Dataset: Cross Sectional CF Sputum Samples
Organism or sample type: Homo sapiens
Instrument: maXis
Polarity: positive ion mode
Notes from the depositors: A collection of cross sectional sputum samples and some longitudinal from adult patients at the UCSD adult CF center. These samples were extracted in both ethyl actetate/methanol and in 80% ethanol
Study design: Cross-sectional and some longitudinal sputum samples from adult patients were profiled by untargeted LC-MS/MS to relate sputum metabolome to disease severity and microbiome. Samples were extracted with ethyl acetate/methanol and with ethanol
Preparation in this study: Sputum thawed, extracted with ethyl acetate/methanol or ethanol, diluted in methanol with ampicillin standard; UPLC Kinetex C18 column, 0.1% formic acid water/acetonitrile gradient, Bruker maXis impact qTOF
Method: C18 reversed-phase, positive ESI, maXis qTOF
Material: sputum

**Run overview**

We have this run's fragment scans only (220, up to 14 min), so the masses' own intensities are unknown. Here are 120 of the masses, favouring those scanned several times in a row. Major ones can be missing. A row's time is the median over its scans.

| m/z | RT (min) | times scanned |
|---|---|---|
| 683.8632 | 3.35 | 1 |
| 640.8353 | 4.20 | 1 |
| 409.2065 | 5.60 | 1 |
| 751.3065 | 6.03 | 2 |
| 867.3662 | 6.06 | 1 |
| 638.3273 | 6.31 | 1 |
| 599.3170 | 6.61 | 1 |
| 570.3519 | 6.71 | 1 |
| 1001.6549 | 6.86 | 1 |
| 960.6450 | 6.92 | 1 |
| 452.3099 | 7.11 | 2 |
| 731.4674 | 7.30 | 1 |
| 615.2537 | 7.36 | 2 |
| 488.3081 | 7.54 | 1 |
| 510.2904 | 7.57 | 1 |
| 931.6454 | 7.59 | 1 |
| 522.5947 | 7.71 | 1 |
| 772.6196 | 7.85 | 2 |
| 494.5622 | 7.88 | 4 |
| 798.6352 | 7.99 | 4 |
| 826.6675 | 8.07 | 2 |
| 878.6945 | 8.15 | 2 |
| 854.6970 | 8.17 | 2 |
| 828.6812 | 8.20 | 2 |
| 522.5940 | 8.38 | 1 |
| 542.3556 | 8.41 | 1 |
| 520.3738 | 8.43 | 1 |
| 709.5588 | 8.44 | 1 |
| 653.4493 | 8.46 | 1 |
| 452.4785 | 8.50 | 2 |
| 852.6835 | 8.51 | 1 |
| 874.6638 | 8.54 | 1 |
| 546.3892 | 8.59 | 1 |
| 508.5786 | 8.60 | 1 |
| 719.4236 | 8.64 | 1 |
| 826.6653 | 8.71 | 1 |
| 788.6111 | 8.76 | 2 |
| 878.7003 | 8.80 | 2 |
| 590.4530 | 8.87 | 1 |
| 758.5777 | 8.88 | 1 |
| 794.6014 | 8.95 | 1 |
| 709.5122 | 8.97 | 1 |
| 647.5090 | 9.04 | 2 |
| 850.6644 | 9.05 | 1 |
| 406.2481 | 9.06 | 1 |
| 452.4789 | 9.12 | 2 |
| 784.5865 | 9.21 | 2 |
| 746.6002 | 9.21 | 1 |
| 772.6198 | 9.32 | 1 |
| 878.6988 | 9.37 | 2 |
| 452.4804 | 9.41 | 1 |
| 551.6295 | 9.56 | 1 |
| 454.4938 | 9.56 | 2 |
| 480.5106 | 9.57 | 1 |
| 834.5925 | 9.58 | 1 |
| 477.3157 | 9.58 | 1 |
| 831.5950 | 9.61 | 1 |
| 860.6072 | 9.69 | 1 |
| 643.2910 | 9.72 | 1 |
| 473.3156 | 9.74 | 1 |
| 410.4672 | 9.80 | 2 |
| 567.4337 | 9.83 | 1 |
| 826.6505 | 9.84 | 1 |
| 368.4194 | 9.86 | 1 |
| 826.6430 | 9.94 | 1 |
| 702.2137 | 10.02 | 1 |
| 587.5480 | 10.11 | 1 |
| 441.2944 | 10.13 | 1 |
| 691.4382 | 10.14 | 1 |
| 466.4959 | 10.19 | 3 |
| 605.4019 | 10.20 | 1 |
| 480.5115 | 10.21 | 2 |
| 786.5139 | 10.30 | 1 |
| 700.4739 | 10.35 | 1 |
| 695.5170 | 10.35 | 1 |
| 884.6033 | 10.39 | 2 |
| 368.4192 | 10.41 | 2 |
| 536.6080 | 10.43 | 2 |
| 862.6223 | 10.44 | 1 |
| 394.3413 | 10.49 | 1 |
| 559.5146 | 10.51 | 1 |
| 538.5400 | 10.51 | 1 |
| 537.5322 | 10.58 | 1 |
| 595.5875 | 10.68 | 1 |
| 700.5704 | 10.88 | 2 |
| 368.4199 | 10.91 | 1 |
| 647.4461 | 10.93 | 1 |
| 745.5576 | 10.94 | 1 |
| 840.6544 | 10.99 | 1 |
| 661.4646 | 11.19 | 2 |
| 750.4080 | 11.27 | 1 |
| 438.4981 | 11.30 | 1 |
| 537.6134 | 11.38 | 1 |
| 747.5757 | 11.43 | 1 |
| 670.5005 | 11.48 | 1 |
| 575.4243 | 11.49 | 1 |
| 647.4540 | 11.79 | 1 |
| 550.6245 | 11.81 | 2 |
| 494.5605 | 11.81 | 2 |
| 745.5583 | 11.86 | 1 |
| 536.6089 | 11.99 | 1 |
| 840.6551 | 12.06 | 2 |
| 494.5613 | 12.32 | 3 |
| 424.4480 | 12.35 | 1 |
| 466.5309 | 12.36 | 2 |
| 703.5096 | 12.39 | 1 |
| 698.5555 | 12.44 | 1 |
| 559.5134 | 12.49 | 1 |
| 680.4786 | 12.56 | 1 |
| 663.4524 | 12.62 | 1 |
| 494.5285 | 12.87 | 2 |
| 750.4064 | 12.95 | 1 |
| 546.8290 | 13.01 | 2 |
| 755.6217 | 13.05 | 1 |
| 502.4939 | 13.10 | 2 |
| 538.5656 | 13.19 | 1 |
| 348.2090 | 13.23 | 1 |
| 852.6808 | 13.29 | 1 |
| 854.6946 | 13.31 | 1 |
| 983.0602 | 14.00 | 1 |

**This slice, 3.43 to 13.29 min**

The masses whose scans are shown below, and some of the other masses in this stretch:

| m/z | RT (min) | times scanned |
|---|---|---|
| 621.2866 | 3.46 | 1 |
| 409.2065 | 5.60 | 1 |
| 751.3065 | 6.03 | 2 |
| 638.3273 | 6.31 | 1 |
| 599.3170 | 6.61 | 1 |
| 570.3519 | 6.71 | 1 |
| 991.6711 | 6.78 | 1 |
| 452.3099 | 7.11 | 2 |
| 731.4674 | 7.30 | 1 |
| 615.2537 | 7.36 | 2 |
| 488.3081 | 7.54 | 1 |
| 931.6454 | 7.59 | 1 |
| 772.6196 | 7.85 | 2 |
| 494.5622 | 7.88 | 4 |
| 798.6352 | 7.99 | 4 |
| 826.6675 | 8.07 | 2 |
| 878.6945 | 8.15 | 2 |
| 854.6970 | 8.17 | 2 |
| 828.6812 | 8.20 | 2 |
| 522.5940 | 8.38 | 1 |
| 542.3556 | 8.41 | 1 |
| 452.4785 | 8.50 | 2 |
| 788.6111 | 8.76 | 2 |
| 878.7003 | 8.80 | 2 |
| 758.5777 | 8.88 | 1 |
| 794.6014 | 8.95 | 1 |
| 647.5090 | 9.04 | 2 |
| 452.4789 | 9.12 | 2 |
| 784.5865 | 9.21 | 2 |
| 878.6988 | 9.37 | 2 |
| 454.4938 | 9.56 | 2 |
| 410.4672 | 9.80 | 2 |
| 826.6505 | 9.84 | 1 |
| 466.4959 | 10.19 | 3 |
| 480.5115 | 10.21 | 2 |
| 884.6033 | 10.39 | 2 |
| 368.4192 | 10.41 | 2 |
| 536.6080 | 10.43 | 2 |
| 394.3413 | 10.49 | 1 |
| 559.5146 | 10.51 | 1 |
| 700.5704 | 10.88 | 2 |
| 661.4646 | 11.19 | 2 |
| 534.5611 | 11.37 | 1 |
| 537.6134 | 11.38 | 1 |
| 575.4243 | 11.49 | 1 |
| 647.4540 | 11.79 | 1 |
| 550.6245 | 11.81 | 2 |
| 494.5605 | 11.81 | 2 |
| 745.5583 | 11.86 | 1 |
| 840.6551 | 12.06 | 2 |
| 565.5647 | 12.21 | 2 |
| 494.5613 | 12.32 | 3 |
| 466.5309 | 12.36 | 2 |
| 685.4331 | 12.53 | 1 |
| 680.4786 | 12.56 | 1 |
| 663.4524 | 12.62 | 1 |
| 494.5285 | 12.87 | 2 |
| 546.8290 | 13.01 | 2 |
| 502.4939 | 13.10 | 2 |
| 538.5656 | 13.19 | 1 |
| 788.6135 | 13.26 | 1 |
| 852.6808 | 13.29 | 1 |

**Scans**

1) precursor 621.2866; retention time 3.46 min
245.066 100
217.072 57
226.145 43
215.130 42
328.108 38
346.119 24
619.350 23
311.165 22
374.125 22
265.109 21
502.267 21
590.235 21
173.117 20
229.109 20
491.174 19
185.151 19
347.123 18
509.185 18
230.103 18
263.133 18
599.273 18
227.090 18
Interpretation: No annotation.

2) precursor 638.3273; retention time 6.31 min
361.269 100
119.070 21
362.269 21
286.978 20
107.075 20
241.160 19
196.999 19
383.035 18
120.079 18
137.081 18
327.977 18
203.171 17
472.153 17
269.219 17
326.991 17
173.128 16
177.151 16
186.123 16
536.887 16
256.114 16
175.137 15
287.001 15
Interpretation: Ion formula probably C29H53NO12P+. This scan alone may not settle the call.

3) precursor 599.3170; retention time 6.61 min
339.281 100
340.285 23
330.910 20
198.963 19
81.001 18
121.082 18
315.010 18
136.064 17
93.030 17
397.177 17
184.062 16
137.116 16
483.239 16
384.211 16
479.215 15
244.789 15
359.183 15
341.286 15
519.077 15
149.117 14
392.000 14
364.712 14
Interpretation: Ion formula probably C27H52O12P+. This scan alone may not settle the call. Some main peaks are unassigned, so the spectrum may be mixed.

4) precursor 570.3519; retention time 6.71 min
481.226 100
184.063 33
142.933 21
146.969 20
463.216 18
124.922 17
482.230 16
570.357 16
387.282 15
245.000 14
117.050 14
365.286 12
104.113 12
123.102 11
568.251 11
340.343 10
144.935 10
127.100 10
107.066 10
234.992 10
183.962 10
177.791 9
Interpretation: Ion formula probably C30H53NO7P+. This scan alone may not settle the call. Some main peaks are unassigned, so the spectrum may be mixed.

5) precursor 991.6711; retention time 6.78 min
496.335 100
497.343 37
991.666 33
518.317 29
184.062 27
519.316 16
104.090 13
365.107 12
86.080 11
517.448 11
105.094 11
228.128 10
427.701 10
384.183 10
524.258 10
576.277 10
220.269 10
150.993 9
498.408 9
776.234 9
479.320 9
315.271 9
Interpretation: Ion formula probably C48H101N2O14P2+. Another ion of the same compound would help confirm this.
Assigned peaks:
  m/z 184.062 C8H10NO4+
  m/z 991.666 C48H101N2O14P2+ precursor

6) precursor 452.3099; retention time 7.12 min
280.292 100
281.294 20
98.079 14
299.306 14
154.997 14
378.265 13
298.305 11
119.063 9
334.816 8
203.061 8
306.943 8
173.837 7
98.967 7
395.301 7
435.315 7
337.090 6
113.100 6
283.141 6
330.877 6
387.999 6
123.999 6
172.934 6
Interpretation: Ion formula probably C22H47NO6P+. This scan alone may not settle the call. Some main peaks are unassigned, so the spectrum may be mixed.

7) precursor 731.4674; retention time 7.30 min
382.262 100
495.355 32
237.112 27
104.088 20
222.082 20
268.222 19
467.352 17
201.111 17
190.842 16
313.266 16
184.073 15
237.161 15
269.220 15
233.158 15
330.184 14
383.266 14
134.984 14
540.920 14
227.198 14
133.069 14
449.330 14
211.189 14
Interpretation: C38H63N6O8+; most likely C38H62N6O8 as [M+H]+. No structure assigned. This scan alone may not settle the call.
Chance of each structure for C38H62N6O8 [M+H]+:
  10% CCCCCCCCCCCCCC(=O)NCC(=O)NC(CC(N)=O)C(=O)NC(C(=O)NC(Cc1ccccc1)C(=O)NC(C)C(=O)O)C(C)CC (in silico)
  90% other
Assigned peaks:
  m/z 222.082 C5H12N5O5+
  m/z 227.198 C10H23N6+
  m/z 237.112 C13H17O4+
  m/z 237.161 C13H21N2O2+
  m/z 330.184 C23H24NO+
  m/z 382.262 C22H32N5O+

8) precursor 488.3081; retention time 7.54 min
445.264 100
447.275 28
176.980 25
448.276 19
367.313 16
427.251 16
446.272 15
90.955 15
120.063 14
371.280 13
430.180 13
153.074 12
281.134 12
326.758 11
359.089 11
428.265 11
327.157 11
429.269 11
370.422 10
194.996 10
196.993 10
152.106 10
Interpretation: Composition C23H48NNaO6P+; not identified further. This scan alone may not settle the call.

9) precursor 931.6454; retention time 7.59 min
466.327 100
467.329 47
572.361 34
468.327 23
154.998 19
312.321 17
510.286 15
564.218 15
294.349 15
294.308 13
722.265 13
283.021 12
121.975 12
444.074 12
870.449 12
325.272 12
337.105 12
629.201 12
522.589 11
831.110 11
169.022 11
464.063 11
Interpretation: Ion formula probably C46H97N2O12P2+. This scan alone may not settle the call.
Assigned peaks:
  m/z 325.272 C20H37O3+
  m/z 466.327 C23H49NO6P+
  m/z 468.327 C33H42NO+

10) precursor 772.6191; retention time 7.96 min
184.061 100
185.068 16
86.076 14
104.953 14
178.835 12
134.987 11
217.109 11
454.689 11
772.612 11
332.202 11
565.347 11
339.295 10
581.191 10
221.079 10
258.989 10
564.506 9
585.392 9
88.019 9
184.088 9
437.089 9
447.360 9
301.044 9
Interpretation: A weak lead: PC O-36:2, C44H86NO7P, [M+H]+. This scan alone may not settle the call.
Assigned peaks:
  m/z 184.061 C8H10NO4+
  m/z 185.068 C8H11NO4+•
  m/z 217.109 C13H15NO2+•
  m/z 447.360 C25H52O4P+
  m/z 772.612 C44H87NO7P+ precursor

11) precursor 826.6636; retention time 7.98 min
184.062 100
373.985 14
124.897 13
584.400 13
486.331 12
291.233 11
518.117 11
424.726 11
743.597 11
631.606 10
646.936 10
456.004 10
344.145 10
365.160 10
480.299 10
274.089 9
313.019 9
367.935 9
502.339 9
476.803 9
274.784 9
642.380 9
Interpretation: Ion formula probably C48H93NO7P+. This scan alone may not settle the call.

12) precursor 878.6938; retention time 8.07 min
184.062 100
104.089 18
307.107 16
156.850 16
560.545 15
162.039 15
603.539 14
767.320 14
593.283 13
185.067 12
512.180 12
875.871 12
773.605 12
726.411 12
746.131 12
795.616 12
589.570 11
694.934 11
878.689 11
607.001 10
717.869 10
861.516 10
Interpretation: Ion formula probably C52H97NO7P+. This scan alone may not settle the call.

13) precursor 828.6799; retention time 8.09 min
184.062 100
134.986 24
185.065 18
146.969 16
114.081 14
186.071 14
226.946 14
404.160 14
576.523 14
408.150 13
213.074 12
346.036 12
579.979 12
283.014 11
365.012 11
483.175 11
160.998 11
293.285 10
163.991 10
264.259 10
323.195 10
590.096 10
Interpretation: Ion formula probably C48H95NO7P+. This scan alone may not settle the call.

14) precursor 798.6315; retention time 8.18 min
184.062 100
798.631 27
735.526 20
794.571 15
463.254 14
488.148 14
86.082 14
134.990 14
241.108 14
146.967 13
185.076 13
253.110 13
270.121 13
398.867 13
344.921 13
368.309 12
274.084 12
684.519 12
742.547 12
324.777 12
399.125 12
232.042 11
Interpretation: Ion formula probably C46H89NO7P+. This scan alone may not settle the call.

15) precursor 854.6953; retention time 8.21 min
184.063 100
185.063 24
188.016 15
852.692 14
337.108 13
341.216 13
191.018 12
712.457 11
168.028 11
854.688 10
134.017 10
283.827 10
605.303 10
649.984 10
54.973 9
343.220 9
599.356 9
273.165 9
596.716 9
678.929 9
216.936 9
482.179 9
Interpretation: Ion formula probably C50H97NO7P+. This scan alone may not settle the call. Some main peaks are unassigned, so the spectrum may be mixed.

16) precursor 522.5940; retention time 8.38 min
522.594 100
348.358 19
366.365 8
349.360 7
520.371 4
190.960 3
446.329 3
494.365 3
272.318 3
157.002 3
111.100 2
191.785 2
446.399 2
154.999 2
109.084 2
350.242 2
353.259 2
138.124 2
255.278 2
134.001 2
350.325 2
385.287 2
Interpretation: Ion formula probably C36H76N+. This scan alone may not settle the call.

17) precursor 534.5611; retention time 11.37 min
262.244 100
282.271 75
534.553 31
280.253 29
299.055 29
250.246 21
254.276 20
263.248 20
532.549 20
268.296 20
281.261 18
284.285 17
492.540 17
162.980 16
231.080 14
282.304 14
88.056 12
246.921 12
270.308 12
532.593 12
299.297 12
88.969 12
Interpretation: Ion formula probably C36H72NO+. The call may need more than this one scan. Some main peaks are unassigned, so the spectrum may be mixed.

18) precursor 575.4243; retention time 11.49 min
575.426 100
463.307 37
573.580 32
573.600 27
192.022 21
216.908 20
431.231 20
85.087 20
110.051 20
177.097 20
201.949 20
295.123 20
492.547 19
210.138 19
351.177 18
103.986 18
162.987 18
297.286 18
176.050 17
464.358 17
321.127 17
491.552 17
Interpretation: Ion formula probably C33H60NaO6+. This scan alone may not settle the call. Some main peaks are unassigned, so the spectrum may be mixed.

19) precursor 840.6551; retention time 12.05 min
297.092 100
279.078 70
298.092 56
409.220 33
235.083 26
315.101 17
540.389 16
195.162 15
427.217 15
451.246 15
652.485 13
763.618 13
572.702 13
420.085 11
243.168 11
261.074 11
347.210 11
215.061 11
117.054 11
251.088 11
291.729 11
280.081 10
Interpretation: Unknown.

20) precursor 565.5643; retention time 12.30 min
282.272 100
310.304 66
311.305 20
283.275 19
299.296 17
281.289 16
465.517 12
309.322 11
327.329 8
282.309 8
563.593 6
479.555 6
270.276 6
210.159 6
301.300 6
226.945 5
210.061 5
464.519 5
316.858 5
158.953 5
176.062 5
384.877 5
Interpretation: Ion formula probably C36H73N2O2+. The call may need more than this one scan. Some main peaks are unassigned, so the spectrum may be mixed.

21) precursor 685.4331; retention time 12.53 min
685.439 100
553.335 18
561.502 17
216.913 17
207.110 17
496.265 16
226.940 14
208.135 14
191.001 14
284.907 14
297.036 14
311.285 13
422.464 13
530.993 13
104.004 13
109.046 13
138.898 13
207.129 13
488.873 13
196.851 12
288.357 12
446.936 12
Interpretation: Ion formula probably C42H63NaO4P+. Another ion of the same compound would help confirm this. Some main peaks are unassigned, so the spectrum may be mixed.

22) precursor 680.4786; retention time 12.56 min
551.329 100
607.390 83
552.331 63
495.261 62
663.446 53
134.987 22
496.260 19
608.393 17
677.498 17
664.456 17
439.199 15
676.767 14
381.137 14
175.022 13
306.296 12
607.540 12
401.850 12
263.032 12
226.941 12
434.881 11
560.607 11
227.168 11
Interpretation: Ion formula probably C42H67NO4P+. This scan alone may not settle the call.

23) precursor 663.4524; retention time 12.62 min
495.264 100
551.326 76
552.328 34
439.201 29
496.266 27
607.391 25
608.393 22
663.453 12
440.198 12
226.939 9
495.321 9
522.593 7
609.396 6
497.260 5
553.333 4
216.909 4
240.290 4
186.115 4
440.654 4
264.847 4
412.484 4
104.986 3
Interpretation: [M+H]+ of C42H63O4P, probably Tris(2,4-di-tert-butylphenyl)phosphate, CC(C)(C)c1ccc(OP(=O)(Oc2ccc(C(C)(C)C)cc2C(C)(C)C)Oc2ccc(C(C)(C)C)cc2C(C)(C)C)c(C(C)(C)C)c1. Likely class: Organic phosphoric acids and derivatives.
Chance of each structure for C42H63O4P [M+H]+:
  81% Tris(2,4-di-tert-butylphenyl)phosphate, CC(C)(C)c1ccc(OP(=O)(Oc2ccc(C(C)(C)C)cc2C(C)(C)C)Oc2ccc(C(C)(C)C)cc2C(C)(C)C)c(C(C)(C)C)c1
  19% other
Assigned peaks:
  m/z 439.201 C26H32O4P+
  m/z 495.264 C30H40O4P+ (C12H24 lost)
  m/z 551.326 C34H48O4P+ (C8H16 lost)
  m/z 607.391 C38H56O4P+ (C4H8 lost)
  m/z 663.453 C42H64O4P+ precursor

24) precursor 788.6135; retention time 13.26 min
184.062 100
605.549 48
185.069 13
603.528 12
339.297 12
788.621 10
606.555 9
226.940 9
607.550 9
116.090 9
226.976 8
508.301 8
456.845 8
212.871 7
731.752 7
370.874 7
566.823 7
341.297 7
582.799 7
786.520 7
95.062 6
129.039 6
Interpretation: Ion formula probably C44H87NO8P+. This scan alone may not settle the call. Some main peaks are unassigned, so the spectrum may be mixed.

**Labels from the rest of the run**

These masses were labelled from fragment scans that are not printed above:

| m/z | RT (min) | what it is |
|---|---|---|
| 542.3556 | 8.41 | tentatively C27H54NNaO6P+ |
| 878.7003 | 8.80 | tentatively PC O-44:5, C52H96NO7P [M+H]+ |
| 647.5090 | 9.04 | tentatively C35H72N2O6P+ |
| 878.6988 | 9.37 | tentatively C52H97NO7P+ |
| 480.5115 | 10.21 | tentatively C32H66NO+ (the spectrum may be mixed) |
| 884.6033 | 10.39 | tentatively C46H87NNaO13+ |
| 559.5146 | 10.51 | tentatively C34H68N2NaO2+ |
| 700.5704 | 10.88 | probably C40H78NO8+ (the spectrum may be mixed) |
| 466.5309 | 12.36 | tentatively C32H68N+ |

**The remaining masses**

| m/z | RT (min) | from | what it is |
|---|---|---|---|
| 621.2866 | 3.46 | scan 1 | unknown |
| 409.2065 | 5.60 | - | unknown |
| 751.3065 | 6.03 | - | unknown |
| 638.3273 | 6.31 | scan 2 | tentatively C29H53NO12P+ |
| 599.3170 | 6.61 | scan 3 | tentatively C27H52O12P+ (the spectrum may be mixed) |
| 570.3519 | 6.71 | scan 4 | tentatively C30H53NO7P+ (the spectrum may be mixed) |
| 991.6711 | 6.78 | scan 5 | tentatively C48H101N2O14P2+ |
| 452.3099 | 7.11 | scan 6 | tentatively C22H47NO6P+ (the spectrum may be mixed) |
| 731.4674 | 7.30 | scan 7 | probably C38H62N6O8 [M+H]+ |
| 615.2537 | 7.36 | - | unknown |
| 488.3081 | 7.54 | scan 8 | probably C23H48NNaO6P+ |
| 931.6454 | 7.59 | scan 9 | tentatively C46H97N2O12P2+ |
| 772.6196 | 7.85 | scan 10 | tentatively PC O-36:2, C44H86NO7P [M+H]+ |
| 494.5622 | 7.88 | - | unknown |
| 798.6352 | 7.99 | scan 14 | tentatively C46H89NO7P+ |
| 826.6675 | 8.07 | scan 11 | tentatively C48H93NO7P+ |
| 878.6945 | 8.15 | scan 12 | tentatively C52H97NO7P+ |
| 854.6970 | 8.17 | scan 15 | tentatively C50H97NO7P+ (the spectrum may be mixed) |
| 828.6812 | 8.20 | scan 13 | tentatively C48H95NO7P+ |
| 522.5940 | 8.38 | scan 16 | tentatively C36H76N+ |
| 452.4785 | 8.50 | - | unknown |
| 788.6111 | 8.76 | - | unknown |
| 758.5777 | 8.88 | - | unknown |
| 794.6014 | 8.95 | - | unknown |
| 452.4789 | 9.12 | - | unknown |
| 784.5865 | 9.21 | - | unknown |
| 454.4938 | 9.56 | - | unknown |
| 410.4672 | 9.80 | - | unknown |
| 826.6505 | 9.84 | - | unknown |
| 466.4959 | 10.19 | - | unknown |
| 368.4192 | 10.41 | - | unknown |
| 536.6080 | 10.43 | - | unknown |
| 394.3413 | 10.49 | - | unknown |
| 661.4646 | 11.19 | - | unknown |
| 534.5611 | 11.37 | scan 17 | tentatively C36H72NO+ (the spectrum may be mixed) |
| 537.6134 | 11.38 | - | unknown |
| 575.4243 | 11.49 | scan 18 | tentatively C33H60NaO6+ (the spectrum may be mixed) |
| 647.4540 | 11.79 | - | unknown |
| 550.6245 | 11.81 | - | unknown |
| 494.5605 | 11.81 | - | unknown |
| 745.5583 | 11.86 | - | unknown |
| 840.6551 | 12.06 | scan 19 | unknown |
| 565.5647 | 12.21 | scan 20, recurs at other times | tentatively C36H73N2O2+ (the spectrum may be mixed) (perhaps background, or a peak's tail) |
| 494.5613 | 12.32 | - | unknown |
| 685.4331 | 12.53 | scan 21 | tentatively C42H63NaO4P+ (the spectrum may be mixed) |
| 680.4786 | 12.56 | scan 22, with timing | probably [M+NH4]+ of the molecule that gives 663.4524 (likely Tris(2,4-di-tert-butylphenyl)phosphate), usually a lab contaminant |
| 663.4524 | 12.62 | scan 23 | likely Tris(2,4-di-tert-butylphenyl)phosphate, C42H63O4P [M+H]+, usually a lab contaminant |
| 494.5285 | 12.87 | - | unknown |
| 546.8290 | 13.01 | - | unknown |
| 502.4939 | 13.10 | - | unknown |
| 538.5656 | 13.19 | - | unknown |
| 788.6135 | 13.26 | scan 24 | tentatively C44H87NO8P+ (the spectrum may be mixed) |
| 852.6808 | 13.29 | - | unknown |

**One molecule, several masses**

- At 12.62 min, 2 masses probably come from one molecule, likely Tris(2,4-di-tert-butylphenyl)phosphate (C42H63O4P), usually a lab contaminant: 663.4524 [M+H]+ and 680.4786 [M+NH4]+.